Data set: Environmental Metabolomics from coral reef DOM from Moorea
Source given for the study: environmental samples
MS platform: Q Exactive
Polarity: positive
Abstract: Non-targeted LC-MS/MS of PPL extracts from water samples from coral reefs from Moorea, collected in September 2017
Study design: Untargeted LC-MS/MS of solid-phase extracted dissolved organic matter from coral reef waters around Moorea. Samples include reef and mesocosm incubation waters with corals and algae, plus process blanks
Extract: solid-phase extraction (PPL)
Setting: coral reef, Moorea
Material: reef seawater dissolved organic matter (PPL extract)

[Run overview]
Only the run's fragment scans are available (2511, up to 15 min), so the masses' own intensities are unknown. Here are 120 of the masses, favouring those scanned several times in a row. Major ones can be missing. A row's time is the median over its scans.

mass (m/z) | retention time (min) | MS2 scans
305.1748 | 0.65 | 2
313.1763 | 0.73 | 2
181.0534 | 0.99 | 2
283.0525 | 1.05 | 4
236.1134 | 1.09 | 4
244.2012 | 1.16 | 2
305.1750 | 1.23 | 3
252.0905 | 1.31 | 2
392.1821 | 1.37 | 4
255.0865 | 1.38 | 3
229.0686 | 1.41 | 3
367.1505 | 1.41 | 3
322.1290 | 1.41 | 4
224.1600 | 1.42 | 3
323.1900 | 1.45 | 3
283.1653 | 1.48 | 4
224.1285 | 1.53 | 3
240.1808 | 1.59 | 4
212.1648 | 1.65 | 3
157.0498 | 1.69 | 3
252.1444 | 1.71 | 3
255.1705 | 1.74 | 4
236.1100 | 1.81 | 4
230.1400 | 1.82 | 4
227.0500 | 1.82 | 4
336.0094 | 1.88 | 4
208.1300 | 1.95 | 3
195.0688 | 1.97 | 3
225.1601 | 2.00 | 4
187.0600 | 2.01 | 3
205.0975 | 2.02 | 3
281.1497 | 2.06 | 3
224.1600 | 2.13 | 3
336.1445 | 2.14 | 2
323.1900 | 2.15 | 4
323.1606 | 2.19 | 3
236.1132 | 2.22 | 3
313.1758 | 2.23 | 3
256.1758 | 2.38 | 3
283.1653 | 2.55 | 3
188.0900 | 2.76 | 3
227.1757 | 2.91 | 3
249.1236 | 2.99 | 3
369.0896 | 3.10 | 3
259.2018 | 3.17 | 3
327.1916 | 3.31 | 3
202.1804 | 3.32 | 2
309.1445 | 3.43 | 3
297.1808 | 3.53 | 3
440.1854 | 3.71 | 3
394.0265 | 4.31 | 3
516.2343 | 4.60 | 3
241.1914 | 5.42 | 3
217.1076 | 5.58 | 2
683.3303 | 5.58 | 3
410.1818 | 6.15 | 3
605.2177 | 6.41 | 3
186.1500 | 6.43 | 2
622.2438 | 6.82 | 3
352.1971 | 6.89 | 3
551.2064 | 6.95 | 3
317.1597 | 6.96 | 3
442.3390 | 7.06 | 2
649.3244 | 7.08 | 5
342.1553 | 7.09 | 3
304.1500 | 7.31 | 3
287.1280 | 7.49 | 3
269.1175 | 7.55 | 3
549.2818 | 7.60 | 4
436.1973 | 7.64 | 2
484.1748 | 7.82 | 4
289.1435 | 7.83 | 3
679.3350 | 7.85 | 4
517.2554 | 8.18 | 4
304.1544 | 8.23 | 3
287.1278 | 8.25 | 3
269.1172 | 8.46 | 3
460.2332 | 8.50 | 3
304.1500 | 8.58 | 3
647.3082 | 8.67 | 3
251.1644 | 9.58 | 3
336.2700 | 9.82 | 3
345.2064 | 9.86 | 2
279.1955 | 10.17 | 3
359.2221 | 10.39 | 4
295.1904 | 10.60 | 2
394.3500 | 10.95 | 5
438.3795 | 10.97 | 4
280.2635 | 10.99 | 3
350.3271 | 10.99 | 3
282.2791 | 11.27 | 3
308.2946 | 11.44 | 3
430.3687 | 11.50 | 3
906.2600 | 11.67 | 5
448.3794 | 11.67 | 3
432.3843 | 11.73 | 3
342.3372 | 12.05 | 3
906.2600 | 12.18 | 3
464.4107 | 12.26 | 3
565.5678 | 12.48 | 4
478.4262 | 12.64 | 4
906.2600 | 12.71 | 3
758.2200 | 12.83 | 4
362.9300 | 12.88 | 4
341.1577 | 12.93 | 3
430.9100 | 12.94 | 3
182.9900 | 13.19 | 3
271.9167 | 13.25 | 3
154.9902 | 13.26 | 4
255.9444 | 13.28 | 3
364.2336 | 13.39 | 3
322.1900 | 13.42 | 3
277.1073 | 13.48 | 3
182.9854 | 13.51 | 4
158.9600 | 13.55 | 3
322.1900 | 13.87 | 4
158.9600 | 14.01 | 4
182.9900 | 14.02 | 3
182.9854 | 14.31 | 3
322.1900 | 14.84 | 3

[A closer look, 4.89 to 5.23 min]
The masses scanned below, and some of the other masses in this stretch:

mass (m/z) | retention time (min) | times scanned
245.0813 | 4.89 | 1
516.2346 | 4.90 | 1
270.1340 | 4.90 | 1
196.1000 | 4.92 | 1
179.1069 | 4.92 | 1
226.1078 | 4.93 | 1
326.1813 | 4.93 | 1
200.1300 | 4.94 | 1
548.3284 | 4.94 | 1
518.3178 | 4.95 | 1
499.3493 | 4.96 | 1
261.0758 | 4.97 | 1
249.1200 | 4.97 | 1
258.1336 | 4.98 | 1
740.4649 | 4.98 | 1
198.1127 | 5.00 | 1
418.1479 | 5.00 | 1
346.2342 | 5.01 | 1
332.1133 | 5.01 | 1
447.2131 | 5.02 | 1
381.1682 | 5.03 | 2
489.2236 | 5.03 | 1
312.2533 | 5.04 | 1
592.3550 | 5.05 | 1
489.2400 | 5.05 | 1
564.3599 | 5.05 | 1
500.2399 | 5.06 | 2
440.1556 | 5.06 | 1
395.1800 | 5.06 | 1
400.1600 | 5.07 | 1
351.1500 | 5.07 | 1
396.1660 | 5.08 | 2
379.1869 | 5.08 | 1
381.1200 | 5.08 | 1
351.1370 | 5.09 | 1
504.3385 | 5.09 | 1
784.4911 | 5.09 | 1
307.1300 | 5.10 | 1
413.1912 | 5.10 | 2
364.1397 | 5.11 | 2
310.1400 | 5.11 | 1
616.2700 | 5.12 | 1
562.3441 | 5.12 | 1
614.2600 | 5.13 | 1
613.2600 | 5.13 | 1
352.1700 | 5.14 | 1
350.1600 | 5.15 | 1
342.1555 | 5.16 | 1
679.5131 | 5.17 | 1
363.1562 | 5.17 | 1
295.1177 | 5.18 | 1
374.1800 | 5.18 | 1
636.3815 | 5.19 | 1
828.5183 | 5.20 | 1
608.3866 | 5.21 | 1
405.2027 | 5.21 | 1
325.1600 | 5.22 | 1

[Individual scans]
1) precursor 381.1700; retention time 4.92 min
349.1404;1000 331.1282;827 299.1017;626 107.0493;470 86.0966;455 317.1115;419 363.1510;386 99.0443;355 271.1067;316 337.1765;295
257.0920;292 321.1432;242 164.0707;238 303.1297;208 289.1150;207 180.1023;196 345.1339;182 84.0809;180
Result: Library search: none. No confident formula. Fragments with one fitting formula: 107.0493 C7H7O+, 99.0443 C5H7O2+, 86.0966 C5H12N+, 84.0809 C5H10N+.

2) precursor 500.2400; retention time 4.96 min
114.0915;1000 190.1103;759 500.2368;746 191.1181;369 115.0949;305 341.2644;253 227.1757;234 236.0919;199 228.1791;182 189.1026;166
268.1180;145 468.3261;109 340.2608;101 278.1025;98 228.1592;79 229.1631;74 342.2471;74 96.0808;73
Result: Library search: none. No confident formula. Fragments with one fitting formula: 114.0915 C6H12NO+, 96.0808 C6H10N+.

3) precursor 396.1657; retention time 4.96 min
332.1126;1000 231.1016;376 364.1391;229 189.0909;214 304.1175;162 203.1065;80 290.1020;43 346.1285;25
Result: The ion is C19H26NO8+. Estimated probability 0.97.

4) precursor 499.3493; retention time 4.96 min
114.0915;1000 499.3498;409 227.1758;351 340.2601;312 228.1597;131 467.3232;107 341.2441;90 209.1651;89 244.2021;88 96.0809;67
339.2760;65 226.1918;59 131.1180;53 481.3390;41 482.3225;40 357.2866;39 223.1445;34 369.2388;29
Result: Fragments: 467.3232 C24H43N4O5+, 341.2441 C18H33N2O4+, 340.2601 C18H34N3O3+, 228.1597 C12H22NO3+, 227.1758 C12H23N2O2+, 114.0915 C6H12NO+. Likely formula C25H46N4O6 ([M+H]+, ion C25H47N4O6+). Estimated probability 0.99. Class: Fatty Acyls.
Structure candidates for C25H46N4O6 [M+H]+, most likely first:
COC(=O)CCCCC(=O)NCCCCCC(=O)NCCCCCC(=O)NCCCCCC(N)=O (in silico): 14%
something else: 86%

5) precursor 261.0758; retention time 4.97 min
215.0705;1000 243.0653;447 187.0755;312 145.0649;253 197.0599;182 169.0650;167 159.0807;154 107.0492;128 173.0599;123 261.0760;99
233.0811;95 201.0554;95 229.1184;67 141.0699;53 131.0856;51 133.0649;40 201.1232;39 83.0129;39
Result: The ion is C14H13O5+. Estimated probability 1.00.

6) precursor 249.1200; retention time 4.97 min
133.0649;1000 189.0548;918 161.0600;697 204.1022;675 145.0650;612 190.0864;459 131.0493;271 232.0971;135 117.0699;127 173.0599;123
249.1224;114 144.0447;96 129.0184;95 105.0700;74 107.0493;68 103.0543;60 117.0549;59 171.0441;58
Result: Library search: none. No confident formula. Fragments with one fitting formula: 117.0549 C5H9O3+, 107.0493 C7H7O+, 105.0700 C8H9+.

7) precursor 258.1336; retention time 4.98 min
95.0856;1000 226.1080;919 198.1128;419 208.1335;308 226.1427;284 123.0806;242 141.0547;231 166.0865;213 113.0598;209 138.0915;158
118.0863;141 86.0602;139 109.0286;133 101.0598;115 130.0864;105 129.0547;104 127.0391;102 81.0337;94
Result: Peaks explained: 226.1080 C11H16NO4+, 198.1128 C10H16NO3+, 123.0806 C8H11O+, 95.0856 C7H11+. The ion is C12H20NO5+. Estimated probability 1.00.

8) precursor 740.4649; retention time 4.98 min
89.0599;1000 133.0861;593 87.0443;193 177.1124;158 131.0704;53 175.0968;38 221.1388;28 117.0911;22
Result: Fragments: 177.1124 C8H17O4+, 133.0861 C6H13O3+, 131.0704 C6H11O3+, 89.0599 C4H9O2+, 87.0443 C4H7O2+. Likely HO-PEG16-OH, OCCOCCOCCOCCOCCOCCOCCOCCOCCOCCOCCOCCOCCOCCOCCOCCO (C32H66O17, [M+NH4]+). Estimated probability 0.84.
Structure candidates for C32H66O17 [M+NH4]+, most likely first:
HO-PEG16-OH, OCCOCCOCCOCCOCCOCCOCCOCCOCCOCCOCCOCCOCCOCCOCCOCCO: 84%
something else: 16%

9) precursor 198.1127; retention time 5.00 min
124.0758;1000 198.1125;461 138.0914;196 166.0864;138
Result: The ion is C10H16NO3+. Estimated probability 1.00.

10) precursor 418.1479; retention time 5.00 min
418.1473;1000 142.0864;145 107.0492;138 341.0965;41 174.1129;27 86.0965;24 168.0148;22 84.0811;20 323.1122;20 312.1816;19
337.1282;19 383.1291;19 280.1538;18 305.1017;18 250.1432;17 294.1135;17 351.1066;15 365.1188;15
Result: Likely formula C19H25NO8 ([M+Na]+, ion C19H25NNaO8+). This ion alone may not settle the call. Estimated probability 0.88.

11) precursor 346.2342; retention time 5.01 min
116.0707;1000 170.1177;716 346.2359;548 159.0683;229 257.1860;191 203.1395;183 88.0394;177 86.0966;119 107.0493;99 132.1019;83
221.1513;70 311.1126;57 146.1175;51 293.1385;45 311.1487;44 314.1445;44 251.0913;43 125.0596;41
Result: Best ion formula, uncertain: C16H32N3O5+. Estimated probability 0.52.

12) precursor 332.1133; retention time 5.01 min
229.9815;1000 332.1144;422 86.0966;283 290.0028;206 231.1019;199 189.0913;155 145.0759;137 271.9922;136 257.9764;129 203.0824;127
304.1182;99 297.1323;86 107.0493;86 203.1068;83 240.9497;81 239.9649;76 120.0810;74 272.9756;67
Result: Best ion formula, uncertain: C17H18NO6+. This ion alone may not settle the call.

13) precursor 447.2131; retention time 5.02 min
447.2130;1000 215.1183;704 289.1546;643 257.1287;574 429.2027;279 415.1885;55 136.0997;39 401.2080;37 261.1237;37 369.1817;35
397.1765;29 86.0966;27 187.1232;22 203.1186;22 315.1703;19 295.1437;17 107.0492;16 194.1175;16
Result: Likely formula C23H30N2O7 ([M+H]+, ion C23H31N2O7+). Estimated probability 0.89.

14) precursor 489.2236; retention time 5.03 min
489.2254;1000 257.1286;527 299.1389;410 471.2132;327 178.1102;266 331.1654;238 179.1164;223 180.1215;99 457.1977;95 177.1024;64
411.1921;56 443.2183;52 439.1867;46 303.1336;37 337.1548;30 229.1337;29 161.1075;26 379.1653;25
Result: Peaks explained: 471.2132 C25H31N2O7+, 299.1389 C17H19N2O3+, 257.1286 C15H17N2O2+. Likely formula C25H32N2O8 ([M+H]+, ion C25H33N2O8+). Estimated probability 0.84.

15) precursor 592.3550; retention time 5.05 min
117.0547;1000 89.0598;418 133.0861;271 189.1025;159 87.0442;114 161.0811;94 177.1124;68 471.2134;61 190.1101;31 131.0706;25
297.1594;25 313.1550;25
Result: Assigned ions: 133.0861 C6H13O3+, 117.0547 C5H9O3+, 89.0598 C4H9O2+. Likely COC(=O)COCCOCCOCCOCCOCCOCCOCCOCCOCCOCCOCCO (C25H50O14, [M+NH4]+). Estimated probability 0.73. Class: Carboxylic acids and derivatives.
Structure candidates for C25H50O14 [M+NH4]+, most likely first:
COC(=O)COCCOCCOCCOCCOCCOCCOCCOCCOCCOCCOCCO: 73%
something else: 27%

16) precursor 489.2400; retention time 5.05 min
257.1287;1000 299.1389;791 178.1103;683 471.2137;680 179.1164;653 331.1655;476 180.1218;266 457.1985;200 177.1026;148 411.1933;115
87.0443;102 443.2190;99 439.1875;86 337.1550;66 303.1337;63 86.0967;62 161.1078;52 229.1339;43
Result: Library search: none. No confident formula. Losses from the precursor: C6H6 to 411.1933. Fragments with one fitting formula: 161.1078 C10H13N2+, 87.0443 C4H7O2+, 86.0967 C5H12N+.

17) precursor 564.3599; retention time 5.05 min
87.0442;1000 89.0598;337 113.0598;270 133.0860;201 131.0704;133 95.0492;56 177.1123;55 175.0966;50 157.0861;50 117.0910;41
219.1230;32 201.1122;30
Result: Likely dodecaethylene glycol, OCCOCCOCCOCCOCCOCCOCCOCCOCCOCCOCCOCCO (C24H50O13, [M+NH4]+). Estimated probability 0.86. Class: Organooxygen compounds.
Structure candidates for C24H50O13 [M+NH4]+, most likely first:
dodecaethylene glycol, OCCOCCOCCOCCOCCOCCOCCOCCOCCOCCOCCOCCO: 86%
something else: 14%

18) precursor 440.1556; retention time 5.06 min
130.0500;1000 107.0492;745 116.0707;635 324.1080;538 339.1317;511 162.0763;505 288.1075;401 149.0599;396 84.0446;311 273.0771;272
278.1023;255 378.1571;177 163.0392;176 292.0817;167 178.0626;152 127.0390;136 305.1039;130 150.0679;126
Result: Peaks explained: 324.1080 C15H18NO7+, 288.1075 C12H18NO7+, 162.0763 C6H12NO4+, 130.0500 C5H8NO3+, 116.0707 C5H10NO2+, 107.0492 C7H7O+. Best ion formula, uncertain: C20H26NO10+. Estimated probability 0.84.

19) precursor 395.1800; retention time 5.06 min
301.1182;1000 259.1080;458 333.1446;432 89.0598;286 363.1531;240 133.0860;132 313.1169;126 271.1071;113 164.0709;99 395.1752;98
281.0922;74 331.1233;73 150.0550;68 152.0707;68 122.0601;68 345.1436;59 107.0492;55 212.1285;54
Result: Best ion formula, uncertain: C19H27N2O7+. This ion alone may not settle the call. Estimated probability 0.52.

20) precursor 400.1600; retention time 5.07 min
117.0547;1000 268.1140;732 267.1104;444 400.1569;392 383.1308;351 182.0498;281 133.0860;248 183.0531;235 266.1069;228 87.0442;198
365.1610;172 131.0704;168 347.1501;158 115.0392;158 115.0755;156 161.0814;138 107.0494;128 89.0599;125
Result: The ion is C18H26NO9+. This scan alone may not settle the call. Estimated probability 0.92.

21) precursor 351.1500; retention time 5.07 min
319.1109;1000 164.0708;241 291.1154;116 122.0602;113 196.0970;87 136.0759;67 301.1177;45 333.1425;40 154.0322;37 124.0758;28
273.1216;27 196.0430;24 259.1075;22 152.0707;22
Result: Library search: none. Formula candidates: C16H23N4O3S+ 0.10. Fragments with one fitting formula: 136.0759 C8H10NO+, 122.0602 C7H8NO+.

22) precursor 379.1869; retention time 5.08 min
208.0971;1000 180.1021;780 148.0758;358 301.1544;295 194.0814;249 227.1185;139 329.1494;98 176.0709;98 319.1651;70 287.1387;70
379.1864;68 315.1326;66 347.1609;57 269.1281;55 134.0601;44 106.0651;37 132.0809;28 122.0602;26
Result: Likely formula C19H26N2O6 ([M+H]+, ion C19H27N2O6+). Estimated probability 0.95.

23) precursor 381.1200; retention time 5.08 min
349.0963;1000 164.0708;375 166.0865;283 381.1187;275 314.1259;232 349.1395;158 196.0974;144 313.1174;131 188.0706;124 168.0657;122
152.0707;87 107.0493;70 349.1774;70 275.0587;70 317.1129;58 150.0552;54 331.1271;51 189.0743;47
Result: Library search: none. No confident formula. Fragments with one fitting formula: 168.0657 C8H10NO3+, 152.0707 C8H10NO2+, 107.0493 C7H7O+.

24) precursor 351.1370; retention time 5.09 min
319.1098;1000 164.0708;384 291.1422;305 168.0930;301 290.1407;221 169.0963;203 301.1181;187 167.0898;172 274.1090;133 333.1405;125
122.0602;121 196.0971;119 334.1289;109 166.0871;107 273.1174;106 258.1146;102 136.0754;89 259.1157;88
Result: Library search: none. No confident formula. Fragments with one fitting formula: 166.0871 C9H12NO2+, 122.0602 C7H8NO+.

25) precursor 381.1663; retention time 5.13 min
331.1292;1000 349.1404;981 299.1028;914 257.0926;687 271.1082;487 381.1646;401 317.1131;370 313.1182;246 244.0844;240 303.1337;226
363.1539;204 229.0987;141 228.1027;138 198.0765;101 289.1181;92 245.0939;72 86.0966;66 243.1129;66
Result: Assigned ions: 349.1404 C17H21N2O6+, 331.1292 C17H19N2O5+, 299.1028 C16H15N2O4+, 271.1082 C15H15N2O3+. Likely formula C18H24N2O7 ([M+H]+, ion C18H25N2O7+). Estimated probability 0.89.

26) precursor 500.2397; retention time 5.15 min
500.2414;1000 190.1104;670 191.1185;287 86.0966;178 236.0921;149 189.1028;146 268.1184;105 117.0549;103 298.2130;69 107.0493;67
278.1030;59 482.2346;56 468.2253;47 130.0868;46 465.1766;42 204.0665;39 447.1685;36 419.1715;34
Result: Best ion formula, uncertain: C26H34N3O7+. Estimated probability 0.57.

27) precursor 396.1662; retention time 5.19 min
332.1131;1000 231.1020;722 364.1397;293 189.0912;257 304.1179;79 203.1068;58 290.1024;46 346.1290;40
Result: Appears at about the same time as scan 10, and the two masses fit one molecule, C19H25NO8, as [M+Na]+ there and [M+H]+ here. So this ion is probably C19H26NO8+.

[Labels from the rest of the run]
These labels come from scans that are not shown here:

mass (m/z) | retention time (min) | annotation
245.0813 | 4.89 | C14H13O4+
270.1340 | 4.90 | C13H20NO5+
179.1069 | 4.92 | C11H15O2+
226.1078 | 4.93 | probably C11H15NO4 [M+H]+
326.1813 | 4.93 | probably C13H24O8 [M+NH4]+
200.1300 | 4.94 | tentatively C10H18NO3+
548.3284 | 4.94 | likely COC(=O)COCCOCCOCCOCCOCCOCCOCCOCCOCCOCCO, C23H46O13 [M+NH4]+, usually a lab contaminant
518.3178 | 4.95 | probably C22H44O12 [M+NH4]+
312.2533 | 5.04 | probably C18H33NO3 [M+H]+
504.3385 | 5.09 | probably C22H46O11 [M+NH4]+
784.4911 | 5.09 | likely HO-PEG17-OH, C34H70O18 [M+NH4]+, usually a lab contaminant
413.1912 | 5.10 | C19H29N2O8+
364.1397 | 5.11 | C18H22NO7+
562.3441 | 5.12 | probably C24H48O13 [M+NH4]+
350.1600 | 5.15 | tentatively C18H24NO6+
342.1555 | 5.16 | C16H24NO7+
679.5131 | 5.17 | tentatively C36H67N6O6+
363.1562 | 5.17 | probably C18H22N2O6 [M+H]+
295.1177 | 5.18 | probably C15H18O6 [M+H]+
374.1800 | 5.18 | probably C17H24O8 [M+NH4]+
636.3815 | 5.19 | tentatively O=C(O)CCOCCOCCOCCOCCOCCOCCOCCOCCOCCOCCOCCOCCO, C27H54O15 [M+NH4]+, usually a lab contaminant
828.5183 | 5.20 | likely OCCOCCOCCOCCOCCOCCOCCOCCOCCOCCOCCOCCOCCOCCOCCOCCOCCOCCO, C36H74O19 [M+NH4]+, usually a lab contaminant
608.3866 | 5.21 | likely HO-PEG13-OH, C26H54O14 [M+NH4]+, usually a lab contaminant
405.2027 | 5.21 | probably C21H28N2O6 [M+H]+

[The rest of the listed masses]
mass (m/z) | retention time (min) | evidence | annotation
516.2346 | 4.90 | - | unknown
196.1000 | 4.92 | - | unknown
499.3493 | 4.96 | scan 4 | probably C25H46N4O6 [M+H]+
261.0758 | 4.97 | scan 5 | C14H13O5+
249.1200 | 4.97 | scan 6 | unknown
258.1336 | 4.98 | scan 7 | C12H20NO5+
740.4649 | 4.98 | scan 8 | likely HO-PEG16-OH, C32H66O17 [M+NH4]+, usually a lab contaminant
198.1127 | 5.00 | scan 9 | C10H16NO3+
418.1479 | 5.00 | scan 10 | probably C19H25NO8 [M+Na]+
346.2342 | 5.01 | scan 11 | tentatively C16H32N3O5+
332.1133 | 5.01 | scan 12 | tentatively C17H18NO6+
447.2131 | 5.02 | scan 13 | probably C23H30N2O7 [M+H]+
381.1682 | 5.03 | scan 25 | probably C18H24N2O7 [M+H]+
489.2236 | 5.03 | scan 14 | probably C25H32N2O8 [M+H]+
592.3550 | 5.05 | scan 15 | likely COC(=O)COCCOCCOCCOCCOCCOCCOCCOCCOCCOCCOCCO, C25H50O14 [M+NH4]+, usually a lab contaminant
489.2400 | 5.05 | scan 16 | unknown
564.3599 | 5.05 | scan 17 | likely dodecaethylene glycol, C24H50O13 [M+NH4]+, usually a lab contaminant
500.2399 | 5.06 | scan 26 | tentatively C26H34N3O7+
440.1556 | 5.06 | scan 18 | tentatively C20H26NO10+
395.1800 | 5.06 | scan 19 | tentatively C19H27N2O7+
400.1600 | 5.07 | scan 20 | probably C18H26NO9+
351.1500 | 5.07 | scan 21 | unknown
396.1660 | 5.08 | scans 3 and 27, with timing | probably [M+H]+ of the molecule that gives 418.1479 (C19H25NO8)
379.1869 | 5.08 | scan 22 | probably C19H26N2O6 [M+H]+
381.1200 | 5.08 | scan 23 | unknown
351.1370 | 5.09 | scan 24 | unknown
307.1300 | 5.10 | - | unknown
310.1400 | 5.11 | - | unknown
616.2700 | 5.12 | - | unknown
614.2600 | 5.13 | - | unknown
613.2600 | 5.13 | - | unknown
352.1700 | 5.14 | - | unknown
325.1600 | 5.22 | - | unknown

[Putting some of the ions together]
- At 5.00 min, 2 masses probably come from one molecule, C19H25NO8: 418.1479 [M+Na]+ and 396.1660 [M+H]+.